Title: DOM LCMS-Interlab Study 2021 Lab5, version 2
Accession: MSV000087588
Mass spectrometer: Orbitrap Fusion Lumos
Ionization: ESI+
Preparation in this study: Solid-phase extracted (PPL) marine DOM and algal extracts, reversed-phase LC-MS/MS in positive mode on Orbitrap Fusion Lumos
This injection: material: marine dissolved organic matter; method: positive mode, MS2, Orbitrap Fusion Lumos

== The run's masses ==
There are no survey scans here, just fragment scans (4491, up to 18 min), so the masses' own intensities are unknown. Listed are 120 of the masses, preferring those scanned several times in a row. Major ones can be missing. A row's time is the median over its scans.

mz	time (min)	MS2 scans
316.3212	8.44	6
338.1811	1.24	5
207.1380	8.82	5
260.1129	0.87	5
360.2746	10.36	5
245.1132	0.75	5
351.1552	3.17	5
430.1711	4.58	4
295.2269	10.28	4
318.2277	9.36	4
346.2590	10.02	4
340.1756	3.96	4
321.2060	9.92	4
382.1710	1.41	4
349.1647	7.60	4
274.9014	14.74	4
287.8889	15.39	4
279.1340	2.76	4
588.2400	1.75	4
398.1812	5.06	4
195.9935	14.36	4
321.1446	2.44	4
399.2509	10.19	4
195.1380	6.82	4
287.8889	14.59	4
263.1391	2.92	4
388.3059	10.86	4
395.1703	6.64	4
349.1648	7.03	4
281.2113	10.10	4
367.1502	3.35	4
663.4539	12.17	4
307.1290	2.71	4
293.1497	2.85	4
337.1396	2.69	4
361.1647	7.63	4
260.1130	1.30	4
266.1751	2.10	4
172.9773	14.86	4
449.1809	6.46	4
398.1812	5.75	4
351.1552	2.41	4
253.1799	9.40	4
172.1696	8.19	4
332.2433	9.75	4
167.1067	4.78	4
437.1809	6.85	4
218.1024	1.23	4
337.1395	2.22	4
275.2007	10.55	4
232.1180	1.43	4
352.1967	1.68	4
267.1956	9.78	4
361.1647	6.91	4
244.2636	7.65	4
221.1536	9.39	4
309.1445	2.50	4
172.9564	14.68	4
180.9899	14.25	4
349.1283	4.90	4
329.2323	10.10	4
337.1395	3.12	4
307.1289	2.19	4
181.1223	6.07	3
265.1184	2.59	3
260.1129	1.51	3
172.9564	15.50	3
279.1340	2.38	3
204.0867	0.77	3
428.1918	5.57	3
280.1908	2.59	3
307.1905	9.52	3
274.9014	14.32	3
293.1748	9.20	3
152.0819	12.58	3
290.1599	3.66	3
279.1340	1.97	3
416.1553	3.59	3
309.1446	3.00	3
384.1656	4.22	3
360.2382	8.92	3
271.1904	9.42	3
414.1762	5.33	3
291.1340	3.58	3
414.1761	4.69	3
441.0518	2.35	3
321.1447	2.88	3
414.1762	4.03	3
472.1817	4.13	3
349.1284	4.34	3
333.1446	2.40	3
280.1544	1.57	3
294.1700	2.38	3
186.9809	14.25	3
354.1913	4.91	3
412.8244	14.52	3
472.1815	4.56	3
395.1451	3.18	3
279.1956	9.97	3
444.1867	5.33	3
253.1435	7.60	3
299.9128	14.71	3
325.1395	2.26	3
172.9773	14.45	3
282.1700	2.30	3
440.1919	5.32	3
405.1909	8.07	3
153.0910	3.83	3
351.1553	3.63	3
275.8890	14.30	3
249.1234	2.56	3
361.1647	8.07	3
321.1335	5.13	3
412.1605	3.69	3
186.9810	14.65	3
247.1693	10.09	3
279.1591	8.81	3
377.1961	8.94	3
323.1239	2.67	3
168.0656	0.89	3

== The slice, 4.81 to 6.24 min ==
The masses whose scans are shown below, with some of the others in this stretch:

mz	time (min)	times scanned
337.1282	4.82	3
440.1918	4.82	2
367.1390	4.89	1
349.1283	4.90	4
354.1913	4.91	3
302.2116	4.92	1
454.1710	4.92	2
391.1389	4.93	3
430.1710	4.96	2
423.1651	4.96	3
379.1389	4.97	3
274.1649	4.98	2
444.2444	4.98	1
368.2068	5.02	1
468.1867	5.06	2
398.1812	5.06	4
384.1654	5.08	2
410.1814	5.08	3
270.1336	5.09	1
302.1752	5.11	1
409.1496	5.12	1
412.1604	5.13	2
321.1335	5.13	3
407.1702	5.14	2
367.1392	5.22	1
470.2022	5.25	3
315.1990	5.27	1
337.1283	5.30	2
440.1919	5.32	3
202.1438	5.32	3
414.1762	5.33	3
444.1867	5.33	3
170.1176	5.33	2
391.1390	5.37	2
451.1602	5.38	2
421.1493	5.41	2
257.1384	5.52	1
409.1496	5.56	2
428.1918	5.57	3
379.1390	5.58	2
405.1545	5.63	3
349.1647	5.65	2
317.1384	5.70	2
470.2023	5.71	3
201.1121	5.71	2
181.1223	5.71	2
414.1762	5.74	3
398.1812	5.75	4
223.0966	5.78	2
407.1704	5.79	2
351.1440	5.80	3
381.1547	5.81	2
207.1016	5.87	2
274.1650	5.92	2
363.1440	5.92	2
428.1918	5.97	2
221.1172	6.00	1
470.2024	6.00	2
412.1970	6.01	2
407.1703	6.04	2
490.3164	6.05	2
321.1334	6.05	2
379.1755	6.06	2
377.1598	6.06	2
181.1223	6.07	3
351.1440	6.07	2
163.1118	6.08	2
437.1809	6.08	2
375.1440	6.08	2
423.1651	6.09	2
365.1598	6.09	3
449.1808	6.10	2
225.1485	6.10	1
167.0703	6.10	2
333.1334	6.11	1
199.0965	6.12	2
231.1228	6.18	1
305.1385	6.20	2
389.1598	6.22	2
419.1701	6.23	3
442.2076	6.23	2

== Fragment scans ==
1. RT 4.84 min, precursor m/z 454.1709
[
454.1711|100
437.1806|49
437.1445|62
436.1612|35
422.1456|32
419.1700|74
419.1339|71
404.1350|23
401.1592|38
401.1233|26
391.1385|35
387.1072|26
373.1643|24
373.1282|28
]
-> The ion is C21H28NO10+.

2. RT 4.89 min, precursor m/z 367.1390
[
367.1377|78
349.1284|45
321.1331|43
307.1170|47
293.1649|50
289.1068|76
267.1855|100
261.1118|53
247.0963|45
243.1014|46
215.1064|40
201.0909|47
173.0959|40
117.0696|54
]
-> The ion is C18H23O8+. Possibly formed in the source.
Peaks: 117.0696: C9H9+; 173.0959: C12H13O+; 201.0909: C13H13O2+; 215.1064: C14H15O2+; 243.1014: C15H15O3+; 247.0963: C14H15O4+; 261.1118: C15H17O4+; 289.1068: C16H17O5+; 307.1170: C16H19O6+; 321.1331: C17H21O6+; 349.1284: C18H21O7+; 367.1377: C18H23O8+ precursor

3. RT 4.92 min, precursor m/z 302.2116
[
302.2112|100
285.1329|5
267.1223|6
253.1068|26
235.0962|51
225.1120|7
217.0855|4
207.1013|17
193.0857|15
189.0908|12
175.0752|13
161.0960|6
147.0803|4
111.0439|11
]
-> Low-mass fragments fit 111.0439 C6H7O2+.

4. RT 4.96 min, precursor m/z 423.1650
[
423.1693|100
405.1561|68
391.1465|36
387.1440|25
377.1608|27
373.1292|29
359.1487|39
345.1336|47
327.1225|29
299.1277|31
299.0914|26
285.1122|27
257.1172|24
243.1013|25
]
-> Neutral losses: 2 H2O to 387.1440, CH2O2 + H2O to 359.1487, C6H12O6 to 243.1013.

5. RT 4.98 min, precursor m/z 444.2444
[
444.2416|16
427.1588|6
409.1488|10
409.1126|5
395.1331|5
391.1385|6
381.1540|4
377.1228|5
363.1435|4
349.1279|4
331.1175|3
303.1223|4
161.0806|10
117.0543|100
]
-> [M+NH4]+ of C18H34O11; a weak lead is COC(=O)COCCOCCOCCOCCOCCOCCOCC(=O)OC or something close to it. Class: Carboxylic acids and derivatives.
Peaks: 117.0543: C5H9O3+; 161.0806: C7H13O4+; 444.2416: C18H38NO11+ precursor
Chance of each structure for C18H34O11 [M+NH4]+: 0.34 COC(=O)COCCOCCOCCOCCOCCOCCOCC(=O)OC; 0.04 O=C(O)CCOCCOCCOCCOCCOCCOCCOCCC(=O)O; 0.62 something else

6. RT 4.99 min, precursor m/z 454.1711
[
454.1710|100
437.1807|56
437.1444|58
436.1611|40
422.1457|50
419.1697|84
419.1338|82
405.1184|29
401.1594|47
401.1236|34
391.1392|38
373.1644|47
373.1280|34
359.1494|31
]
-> The ion is C21H28NO10+.

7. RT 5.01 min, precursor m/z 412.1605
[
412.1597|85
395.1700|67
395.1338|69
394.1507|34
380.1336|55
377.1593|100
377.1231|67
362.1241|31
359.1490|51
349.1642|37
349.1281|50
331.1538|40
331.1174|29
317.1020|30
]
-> Ion formula probably C19H26NO9+.
Peaks: 317.1020: C17H17O6+; 331.1174: C18H19O6+; 349.1281: C18H21O7+; 377.1231: C19H21O8+; 380.1336: C18H22NO8+; 395.1338: C19H23O9+; 412.1597: C19H26NO9+ precursor

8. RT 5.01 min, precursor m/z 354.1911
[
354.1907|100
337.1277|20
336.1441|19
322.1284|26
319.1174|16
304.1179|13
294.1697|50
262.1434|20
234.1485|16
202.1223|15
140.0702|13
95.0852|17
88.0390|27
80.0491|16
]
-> C18H28NO6+; most likely C18H27NO6 as [M+H]+. No structure assigned.
Peaks: 80.0491: C5H6N+; 88.0390: C3H6NO2+; 95.0852: C7H11+; 140.0702: C7H10NO2+; 202.1223: C13H16NO+; 234.1485: C14H20NO2+; 262.1434: C15H20NO3+; 294.1697: C16H24NO4+; 354.1907: C18H28NO6+ precursor

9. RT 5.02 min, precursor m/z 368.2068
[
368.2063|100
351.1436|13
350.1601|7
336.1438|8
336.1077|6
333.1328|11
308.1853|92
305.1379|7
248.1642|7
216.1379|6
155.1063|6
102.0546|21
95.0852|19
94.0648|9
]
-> C19H30NO6+; most likely C19H29NO6 as [M+H]+. No structure assigned.
Peaks: 94.0648: C6H8N+; 95.0852: C7H11+; 102.0546: C4H8NO2+; 155.1063: C9H15O2+; 216.1379: C14H18NO+; 248.1642: C15H22NO2+; 305.1379: C17H21O5+; 308.1853: C17H26NO4+; 368.2063: C19H30NO6+ precursor

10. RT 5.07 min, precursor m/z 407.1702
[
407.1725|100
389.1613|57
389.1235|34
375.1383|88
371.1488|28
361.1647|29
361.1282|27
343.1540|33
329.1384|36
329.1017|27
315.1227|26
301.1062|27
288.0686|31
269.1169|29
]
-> Neutral losses: 2 H2O to 371.1488, CH2O2 to 361.1647, C2H6O to 361.1282, CH2O2 + H2O to 343.1540.

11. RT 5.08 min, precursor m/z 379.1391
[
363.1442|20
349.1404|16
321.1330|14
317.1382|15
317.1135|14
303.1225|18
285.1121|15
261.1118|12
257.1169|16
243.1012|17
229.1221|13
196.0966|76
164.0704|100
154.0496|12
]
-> The ion is C19H23O8+. Possibly formed in the source. Much of the strong signal is not assigned to this ion.

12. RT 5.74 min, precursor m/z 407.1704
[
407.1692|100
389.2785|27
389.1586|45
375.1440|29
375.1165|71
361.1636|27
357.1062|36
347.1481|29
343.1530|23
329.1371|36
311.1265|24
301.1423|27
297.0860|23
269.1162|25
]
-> C21H27O8+; most likely C21H26O8 as [M+H]+. No structure assigned.
Peaks: 269.1162: C17H17O3+; 301.1423: C18H21O4+; 311.1265: C19H19O4+; 329.1371: C19H21O5+; 343.1530: C20H23O5+; 347.1481: C19H23O6+; 361.1636: C20H25O6+; 375.1440: C20H23O7+; 389.1586: C21H25O7+; 407.1692: C21H27O8+ precursor

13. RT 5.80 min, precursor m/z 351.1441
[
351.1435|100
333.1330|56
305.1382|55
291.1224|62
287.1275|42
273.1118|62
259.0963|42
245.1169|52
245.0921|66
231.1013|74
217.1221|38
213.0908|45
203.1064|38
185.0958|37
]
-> C18H23O7+; most likely C18H22O7 as [M+H]+. No structure assigned.
Peaks: 185.0958: C13H13O+; 203.1064: C13H15O2+; 213.0908: C14H13O2+; 217.1221: C14H17O2+; 231.1013: C14H15O3+; 245.1169: C15H17O3+; 259.0963: C15H15O4+; 273.1118: C16H17O4+; 287.1275: C17H19O4+; 291.1224: C16H19O5+; 305.1382: C17H21O5+; 333.1330: C18H21O6+; 351.1435: C18H23O7+ precursor

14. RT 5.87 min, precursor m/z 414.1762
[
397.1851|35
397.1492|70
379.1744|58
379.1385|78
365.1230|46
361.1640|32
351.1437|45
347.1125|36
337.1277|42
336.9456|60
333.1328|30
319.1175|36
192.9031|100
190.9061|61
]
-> The ion is C19H28NO9+.
Peaks: 319.1175: C17H19O6+; 333.1328: C18H21O6+; 337.1277: C17H21O7+; 347.1125: C18H19O7+; 351.1437: C18H23O7+; 365.1230: C18H21O8+; 379.1385: C19H23O8+; 397.1492: C19H25O9+

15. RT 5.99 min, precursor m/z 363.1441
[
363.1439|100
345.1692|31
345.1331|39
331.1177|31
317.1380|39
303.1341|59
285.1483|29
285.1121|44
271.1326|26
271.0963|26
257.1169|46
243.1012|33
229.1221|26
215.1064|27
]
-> C19H23O7+; most likely C19H22O7 as [M+H]+. No structure assigned.
Peaks: 215.1064: C14H15O2+; 229.1221: C15H17O2+; 243.1012: C15H15O3+; 257.1169: C16H17O3+; 271.0963: C16H15O4+; 271.1326: C17H19O3+; 285.1121: C17H17O4+; 285.1483: C18H21O3+; 317.1380: C18H21O5+; 331.1177: C18H19O6+; 345.1331: C19H21O6+; 363.1439: C19H23O7+ precursor

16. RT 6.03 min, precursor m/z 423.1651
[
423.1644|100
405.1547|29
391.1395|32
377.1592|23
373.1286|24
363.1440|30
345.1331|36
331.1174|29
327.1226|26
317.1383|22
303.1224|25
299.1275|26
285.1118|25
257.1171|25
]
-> C21H27O9+; most likely C21H26O9 as [M+H]+. No structure assigned.
Peaks: 257.1171: C16H17O3+; 285.1118: C17H17O4+; 299.1275: C18H19O4+; 303.1224: C17H19O5+; 317.1383: C18H21O5+; 327.1226: C19H19O5+; 331.1174: C18H19O6+; 345.1331: C19H21O6+; 363.1440: C19H23O7+; 373.1286: C20H21O7+; 377.1592: C20H25O7+; 405.1547: C21H25O8+; 423.1644: C21H27O9+ precursor

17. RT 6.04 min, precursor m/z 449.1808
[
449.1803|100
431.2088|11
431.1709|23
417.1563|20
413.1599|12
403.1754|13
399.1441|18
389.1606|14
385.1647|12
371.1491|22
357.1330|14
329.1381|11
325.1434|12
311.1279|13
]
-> The ion is C23H29O9+.
Peaks: 311.1279: C19H19O4+; 325.1434: C20H21O4+; 329.1381: C19H21O5+; 357.1330: C20H21O6+; 371.1491: C21H23O6+; 385.1647: C22H25O6+; 399.1441: C22H23O7+; 403.1754: C22H27O7+; 413.1599: C23H25O7+; 449.1803: C23H29O9+ precursor

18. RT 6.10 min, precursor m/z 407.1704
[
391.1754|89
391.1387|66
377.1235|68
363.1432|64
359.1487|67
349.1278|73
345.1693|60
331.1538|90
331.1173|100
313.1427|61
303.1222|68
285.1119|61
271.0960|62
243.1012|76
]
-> Ion formula probably C21H27O8+.
Peaks: 243.1012: C15H15O3+; 271.0960: C16H15O4+; 285.1119: C17H17O4+; 303.1222: C17H19O5+; 313.1427: C19H21O4+; 331.1173: C18H19O6+; 331.1538: C19H23O5+; 345.1693: C20H25O5+; 349.1278: C18H21O7+; 359.1487: C20H23O6+; 363.1432: C19H23O7+; 377.1235: C19H21O8+; 391.1387: C20H23O8+

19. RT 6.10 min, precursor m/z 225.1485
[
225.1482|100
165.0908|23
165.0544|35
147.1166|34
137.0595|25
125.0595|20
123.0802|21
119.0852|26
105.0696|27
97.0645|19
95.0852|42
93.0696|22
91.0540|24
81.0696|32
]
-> C13H21O3+; most likely C13H20O3 as [M+H]+. No structure assigned.
Peaks: 81.0696: C6H9+; 91.0540: C7H7+; 93.0696: C7H9+; 95.0852: C7H11+; 97.0645: C6H9O+; 105.0696: C8H9+; 119.0852: C9H11+; 123.0802: C8H11O+; 125.0595: C7H9O2+; 137.0595: C8H9O2+; 147.1166: C11H15+; 165.0908: C10H13O2+; 225.1482: C13H21O3+ precursor
Chance of each structure for C13H20O3 [M+H]+: 0.29 Methyl jasmonate, CCC=CCC1C(=O)CCC1CC(=O)OC; 0.71 something else

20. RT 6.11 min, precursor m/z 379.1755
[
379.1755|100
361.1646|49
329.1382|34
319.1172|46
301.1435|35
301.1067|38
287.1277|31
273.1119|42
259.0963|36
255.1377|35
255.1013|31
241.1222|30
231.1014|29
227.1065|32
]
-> C20H27O7+; most likely C20H26O7 as [M+H]+. No structure assigned.
Peaks: 227.1065: C15H15O2+; 231.1014: C14H15O3+; 241.1222: C16H17O2+; 255.1377: C17H19O2+; 259.0963: C15H15O4+; 273.1119: C16H17O4+; 287.1277: C17H19O4+; 301.1067: C17H17O5+; 301.1435: C18H21O4+; 319.1172: C17H19O6+; 329.1382: C19H21O5+; 361.1646: C20H25O6+; 379.1755: C20H27O7+ precursor

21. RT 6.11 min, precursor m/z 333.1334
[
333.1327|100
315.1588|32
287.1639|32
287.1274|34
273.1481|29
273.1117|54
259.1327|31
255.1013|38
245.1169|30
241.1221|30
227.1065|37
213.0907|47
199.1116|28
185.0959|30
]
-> The ion is C18H21O6+.
Peaks: 185.0959: C13H13O+; 199.1116: C14H15O+; 213.0907: C14H13O2+; 227.1065: C15H15O2+; 241.1221: C16H17O2+; 245.1169: C15H17O3+; 255.1013: C16H15O3+; 259.1327: C16H19O3+; 273.1117: C16H17O4+; 287.1274: C17H19O4+; 333.1327: C18H21O6+ precursor

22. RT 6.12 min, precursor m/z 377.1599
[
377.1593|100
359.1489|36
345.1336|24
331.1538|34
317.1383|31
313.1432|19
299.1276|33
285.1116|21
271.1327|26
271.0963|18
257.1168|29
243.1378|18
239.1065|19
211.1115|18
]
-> The ion is C20H25O7+.
Peaks: 211.1115: C15H15O+; 239.1065: C16H15O2+; 243.1378: C16H19O2+; 257.1168: C16H17O3+; 271.0963: C16H15O4+; 271.1327: C17H19O3+; 285.1116: C17H17O4+; 299.1276: C18H19O4+; 313.1432: C19H21O4+; 317.1383: C18H21O5+; 331.1538: C19H23O5+; 345.1336: C19H21O6+; 359.1489: C20H23O6+; 377.1593: C20H25O7+ precursor

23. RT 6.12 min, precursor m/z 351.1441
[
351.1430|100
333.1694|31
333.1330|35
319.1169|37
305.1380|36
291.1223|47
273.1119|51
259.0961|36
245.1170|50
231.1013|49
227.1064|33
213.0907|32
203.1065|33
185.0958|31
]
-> The ion is C18H23O7+.
Peaks: 185.0958: C13H13O+; 203.1065: C13H15O2+; 213.0907: C14H13O2+; 227.1064: C15H15O2+; 231.1013: C14H15O3+; 245.1170: C15H17O3+; 259.0961: C15H15O4+; 273.1119: C16H17O4+; 291.1223: C16H19O5+; 305.1380: C17H21O5+; 319.1169: C17H19O6+; 333.1330: C18H21O6+; 351.1430: C18H23O7+ precursor

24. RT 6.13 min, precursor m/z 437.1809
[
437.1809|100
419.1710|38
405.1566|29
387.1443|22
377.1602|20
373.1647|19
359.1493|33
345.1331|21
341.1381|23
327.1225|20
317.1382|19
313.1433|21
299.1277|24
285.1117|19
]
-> C22H29O9+; most likely C22H28O9 as [M+H]+. No structure assigned.
Peaks: 285.1117: C17H17O4+; 299.1277: C18H19O4+; 313.1433: C19H21O4+; 317.1382: C18H21O5+; 327.1225: C19H19O5+; 341.1381: C20H21O5+; 345.1331: C19H21O6+; 359.1493: C20H23O6+; 373.1647: C21H25O6+; 387.1443: C21H23O7+; 437.1809: C22H29O9+ precursor

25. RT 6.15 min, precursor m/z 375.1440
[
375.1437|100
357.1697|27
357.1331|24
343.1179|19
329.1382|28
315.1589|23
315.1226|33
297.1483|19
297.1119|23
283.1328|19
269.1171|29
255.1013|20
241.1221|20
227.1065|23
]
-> The ion is C20H23O7+.
Peaks: 227.1065: C15H15O2+; 241.1221: C16H17O2+; 255.1013: C16H15O3+; 269.1171: C17H17O3+; 283.1328: C18H19O3+; 297.1119: C18H17O4+; 297.1483: C19H21O3+; 315.1226: C18H19O5+; 329.1382: C19H21O5+; 343.1179: C19H19O6+; 357.1331: C20H21O6+; 375.1437: C20H23O7+ precursor

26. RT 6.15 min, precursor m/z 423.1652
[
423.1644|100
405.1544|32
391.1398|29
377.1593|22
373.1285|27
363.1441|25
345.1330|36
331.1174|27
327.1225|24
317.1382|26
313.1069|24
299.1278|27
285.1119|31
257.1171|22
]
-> The ion is C21H27O9+.
Peaks: 257.1171: C16H17O3+; 285.1119: C17H17O4+; 299.1278: C18H19O4+; 313.1069: C18H17O5+; 317.1382: C18H21O5+; 327.1225: C19H19O5+; 331.1174: C18H19O6+; 345.1330: C19H21O6+; 363.1441: C19H23O7+; 373.1285: C20H21O7+; 377.1593: C20H25O7+; 405.1544: C21H25O8+; 423.1644: C21H27O9+ precursor

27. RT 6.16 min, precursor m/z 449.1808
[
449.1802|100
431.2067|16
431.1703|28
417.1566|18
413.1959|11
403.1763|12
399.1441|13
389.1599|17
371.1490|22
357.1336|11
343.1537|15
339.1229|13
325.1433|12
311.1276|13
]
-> The ion is C23H29O9+.
Peaks: 311.1276: C19H19O4+; 325.1433: C20H21O4+; 339.1229: C20H19O5+; 343.1537: C20H23O5+; 357.1336: C20H21O6+; 371.1490: C21H23O6+; 389.1599: C21H25O7+; 399.1441: C22H23O7+; 431.1703: C23H27O8+; 449.1802: C23H29O9+ precursor

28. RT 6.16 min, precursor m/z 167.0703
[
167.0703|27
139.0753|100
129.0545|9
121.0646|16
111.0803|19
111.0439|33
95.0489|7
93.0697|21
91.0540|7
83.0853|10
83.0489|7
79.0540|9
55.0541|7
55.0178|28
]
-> The ion is C9H11O3+.
Peaks: 55.0178: C3H3O+; 55.0541: C4H7+; 79.0540: C6H7+; 83.0489: C5H7O+; 83.0853: C6H11+; 91.0540: C7H7+; 93.0697: C7H9+; 95.0489: C6H7O+; 111.0439: C6H7O2+; 111.0803: C7H11O+; 121.0646: C8H9O+; 129.0545: C6H9O3+; 139.0753: C8H11O2+; 167.0703: C9H11O3+ precursor

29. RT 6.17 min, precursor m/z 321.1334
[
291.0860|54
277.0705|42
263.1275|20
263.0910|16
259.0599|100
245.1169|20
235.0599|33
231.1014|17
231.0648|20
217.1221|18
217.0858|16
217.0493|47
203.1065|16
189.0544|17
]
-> The ion is C17H21O6+.
Peaks: 189.0544: C11H9O3+; 203.1065: C13H15O2+; 217.0493: C12H9O4+; 217.0858: C13H13O3+; 217.1221: C14H17O2+; 231.0648: C13H11O4+; 231.1014: C14H15O3+; 235.0599: C12H11O5+; 245.1169: C15H17O3+; 259.0599: C14H11O5+; 263.0910: C14H15O5+; 263.1275: C15H19O4+; 277.0705: C14H13O6+; 291.0860: C15H15O6+

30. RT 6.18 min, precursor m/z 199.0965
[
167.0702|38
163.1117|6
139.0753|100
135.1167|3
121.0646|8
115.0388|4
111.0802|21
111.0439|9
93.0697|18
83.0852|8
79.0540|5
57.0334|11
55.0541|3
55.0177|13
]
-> The ion is C10H15O4+.
Peaks: 55.0177: C3H3O+; 57.0334: C3H5O+; 79.0540: C6H7+; 83.0852: C6H11+; 93.0697: C7H9+; 111.0439: C6H7O2+; 111.0802: C7H11O+; 115.0388: C5H7O3+; 121.0646: C8H9O+; 139.0753: C8H11O2+; 167.0702: C9H11O3+

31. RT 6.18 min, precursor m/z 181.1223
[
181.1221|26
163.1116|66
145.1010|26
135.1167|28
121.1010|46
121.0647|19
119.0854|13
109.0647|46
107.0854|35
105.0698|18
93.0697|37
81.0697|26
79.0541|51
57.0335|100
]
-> The ion is C11H17O2+.
Peaks: 57.0335: C3H5O+; 79.0541: C6H7+; 81.0697: C6H9+; 93.0697: C7H9+; 105.0698: C8H9+; 107.0854: C8H11+; 109.0647: C7H9O+; 119.0854: C9H11+; 121.0647: C8H9O+; 121.1010: C9H13+; 135.1167: C10H15+; 145.1010: C11H13+; 163.1116: C11H15O+; 181.1221: C11H17O2+ precursor

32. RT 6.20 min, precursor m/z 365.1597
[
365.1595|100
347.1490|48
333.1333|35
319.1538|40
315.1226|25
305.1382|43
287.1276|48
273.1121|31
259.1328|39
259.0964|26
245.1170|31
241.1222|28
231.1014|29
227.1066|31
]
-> The ion is C19H25O7+.
Peaks: 227.1066: C15H15O2+; 231.1014: C14H15O3+; 241.1222: C16H17O2+; 245.1170: C15H17O3+; 259.0964: C15H15O4+; 259.1328: C16H19O3+; 273.1121: C16H17O4+; 287.1276: C17H19O4+; 305.1382: C17H21O5+; 315.1226: C18H19O5+; 319.1538: C18H23O5+; 333.1333: C18H21O6+; 347.1490: C19H23O6+; 365.1595: C19H25O7+ precursor

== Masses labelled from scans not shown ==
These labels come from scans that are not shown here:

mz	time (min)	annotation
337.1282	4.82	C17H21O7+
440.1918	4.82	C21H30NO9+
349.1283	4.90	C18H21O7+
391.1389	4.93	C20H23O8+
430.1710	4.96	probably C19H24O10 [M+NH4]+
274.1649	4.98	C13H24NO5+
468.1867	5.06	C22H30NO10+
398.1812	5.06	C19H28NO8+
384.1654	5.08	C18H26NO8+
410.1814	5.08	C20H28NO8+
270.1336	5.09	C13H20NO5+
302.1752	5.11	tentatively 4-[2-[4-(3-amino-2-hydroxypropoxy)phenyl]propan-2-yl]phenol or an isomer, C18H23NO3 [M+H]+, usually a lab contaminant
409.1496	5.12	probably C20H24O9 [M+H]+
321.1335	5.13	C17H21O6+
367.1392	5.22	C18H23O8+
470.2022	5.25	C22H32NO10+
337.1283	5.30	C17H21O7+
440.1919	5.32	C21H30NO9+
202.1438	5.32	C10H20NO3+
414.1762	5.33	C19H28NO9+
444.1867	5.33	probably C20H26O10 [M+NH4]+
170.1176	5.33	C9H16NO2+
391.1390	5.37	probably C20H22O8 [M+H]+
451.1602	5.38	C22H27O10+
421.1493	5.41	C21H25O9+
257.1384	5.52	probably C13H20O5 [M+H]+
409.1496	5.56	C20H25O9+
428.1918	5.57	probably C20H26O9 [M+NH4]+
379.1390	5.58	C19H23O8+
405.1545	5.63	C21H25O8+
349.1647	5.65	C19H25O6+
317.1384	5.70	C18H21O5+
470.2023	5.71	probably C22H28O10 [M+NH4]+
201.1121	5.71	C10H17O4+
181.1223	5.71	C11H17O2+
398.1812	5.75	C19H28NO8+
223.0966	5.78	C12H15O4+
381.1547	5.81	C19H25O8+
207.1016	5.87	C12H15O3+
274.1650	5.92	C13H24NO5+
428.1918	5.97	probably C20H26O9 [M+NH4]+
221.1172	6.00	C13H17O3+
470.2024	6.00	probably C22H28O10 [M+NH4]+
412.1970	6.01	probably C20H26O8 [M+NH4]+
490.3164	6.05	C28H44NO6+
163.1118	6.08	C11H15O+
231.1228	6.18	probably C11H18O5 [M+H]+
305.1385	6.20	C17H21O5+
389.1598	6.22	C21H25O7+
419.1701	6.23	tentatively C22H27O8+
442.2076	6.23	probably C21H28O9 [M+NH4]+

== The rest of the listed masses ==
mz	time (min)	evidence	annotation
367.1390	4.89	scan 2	C18H23O8+
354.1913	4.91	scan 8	probably C18H27NO6 [M+H]+
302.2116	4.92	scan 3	unknown
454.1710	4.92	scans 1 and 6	probably C21H28NO10+
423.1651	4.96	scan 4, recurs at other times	unknown (perhaps background, or a peak's tail)
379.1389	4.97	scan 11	probably C19H23O8+ (the spectrum may be mixed)
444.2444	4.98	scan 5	tentatively COC(=O)COCCOCCOCCOCCOCCOCCOCC(=O)OC or an isomer, C18H34O11 [M+NH4]+, usually a lab contaminant
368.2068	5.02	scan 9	probably C19H29NO6 [M+H]+
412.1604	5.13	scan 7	tentatively C19H26NO9+
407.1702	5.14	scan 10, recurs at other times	unknown (perhaps background, or a peak's tail)
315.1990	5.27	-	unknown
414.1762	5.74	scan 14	C19H28NO9+
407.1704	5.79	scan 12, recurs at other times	probably C21H26O8 [M+H]+ (perhaps background, or a peak's tail)
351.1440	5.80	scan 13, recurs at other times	probably C18H22O7 [M+H]+ (perhaps background, or a peak's tail)
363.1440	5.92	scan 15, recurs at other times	probably C19H22O7 [M+H]+ (perhaps background, or a peak's tail)
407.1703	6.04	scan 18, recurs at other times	tentatively C21H27O8+ (perhaps background, or a peak's tail)
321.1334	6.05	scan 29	C17H21O6+
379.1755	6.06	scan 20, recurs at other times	probably C20H26O7 [M+H]+ (perhaps background, or a peak's tail)
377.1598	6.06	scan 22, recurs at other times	C20H25O7+ (perhaps background, or a peak's tail)
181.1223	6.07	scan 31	C11H17O2+
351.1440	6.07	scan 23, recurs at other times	C18H23O7+ (perhaps background, or a peak's tail)
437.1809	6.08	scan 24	probably C22H28O9 [M+H]+
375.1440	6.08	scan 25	C20H23O7+
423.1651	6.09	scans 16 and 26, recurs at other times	probably C21H26O9 [M+H]+ (perhaps background, or a peak's tail)
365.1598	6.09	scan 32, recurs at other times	C19H25O7+ (perhaps background, or a peak's tail)
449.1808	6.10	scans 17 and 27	C23H29O9+
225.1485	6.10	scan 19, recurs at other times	probably C13H20O3 [M+H]+ (perhaps background, or a peak's tail)
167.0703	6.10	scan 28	C9H11O3+
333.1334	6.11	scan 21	C18H21O6+
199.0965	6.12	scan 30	C10H15O4+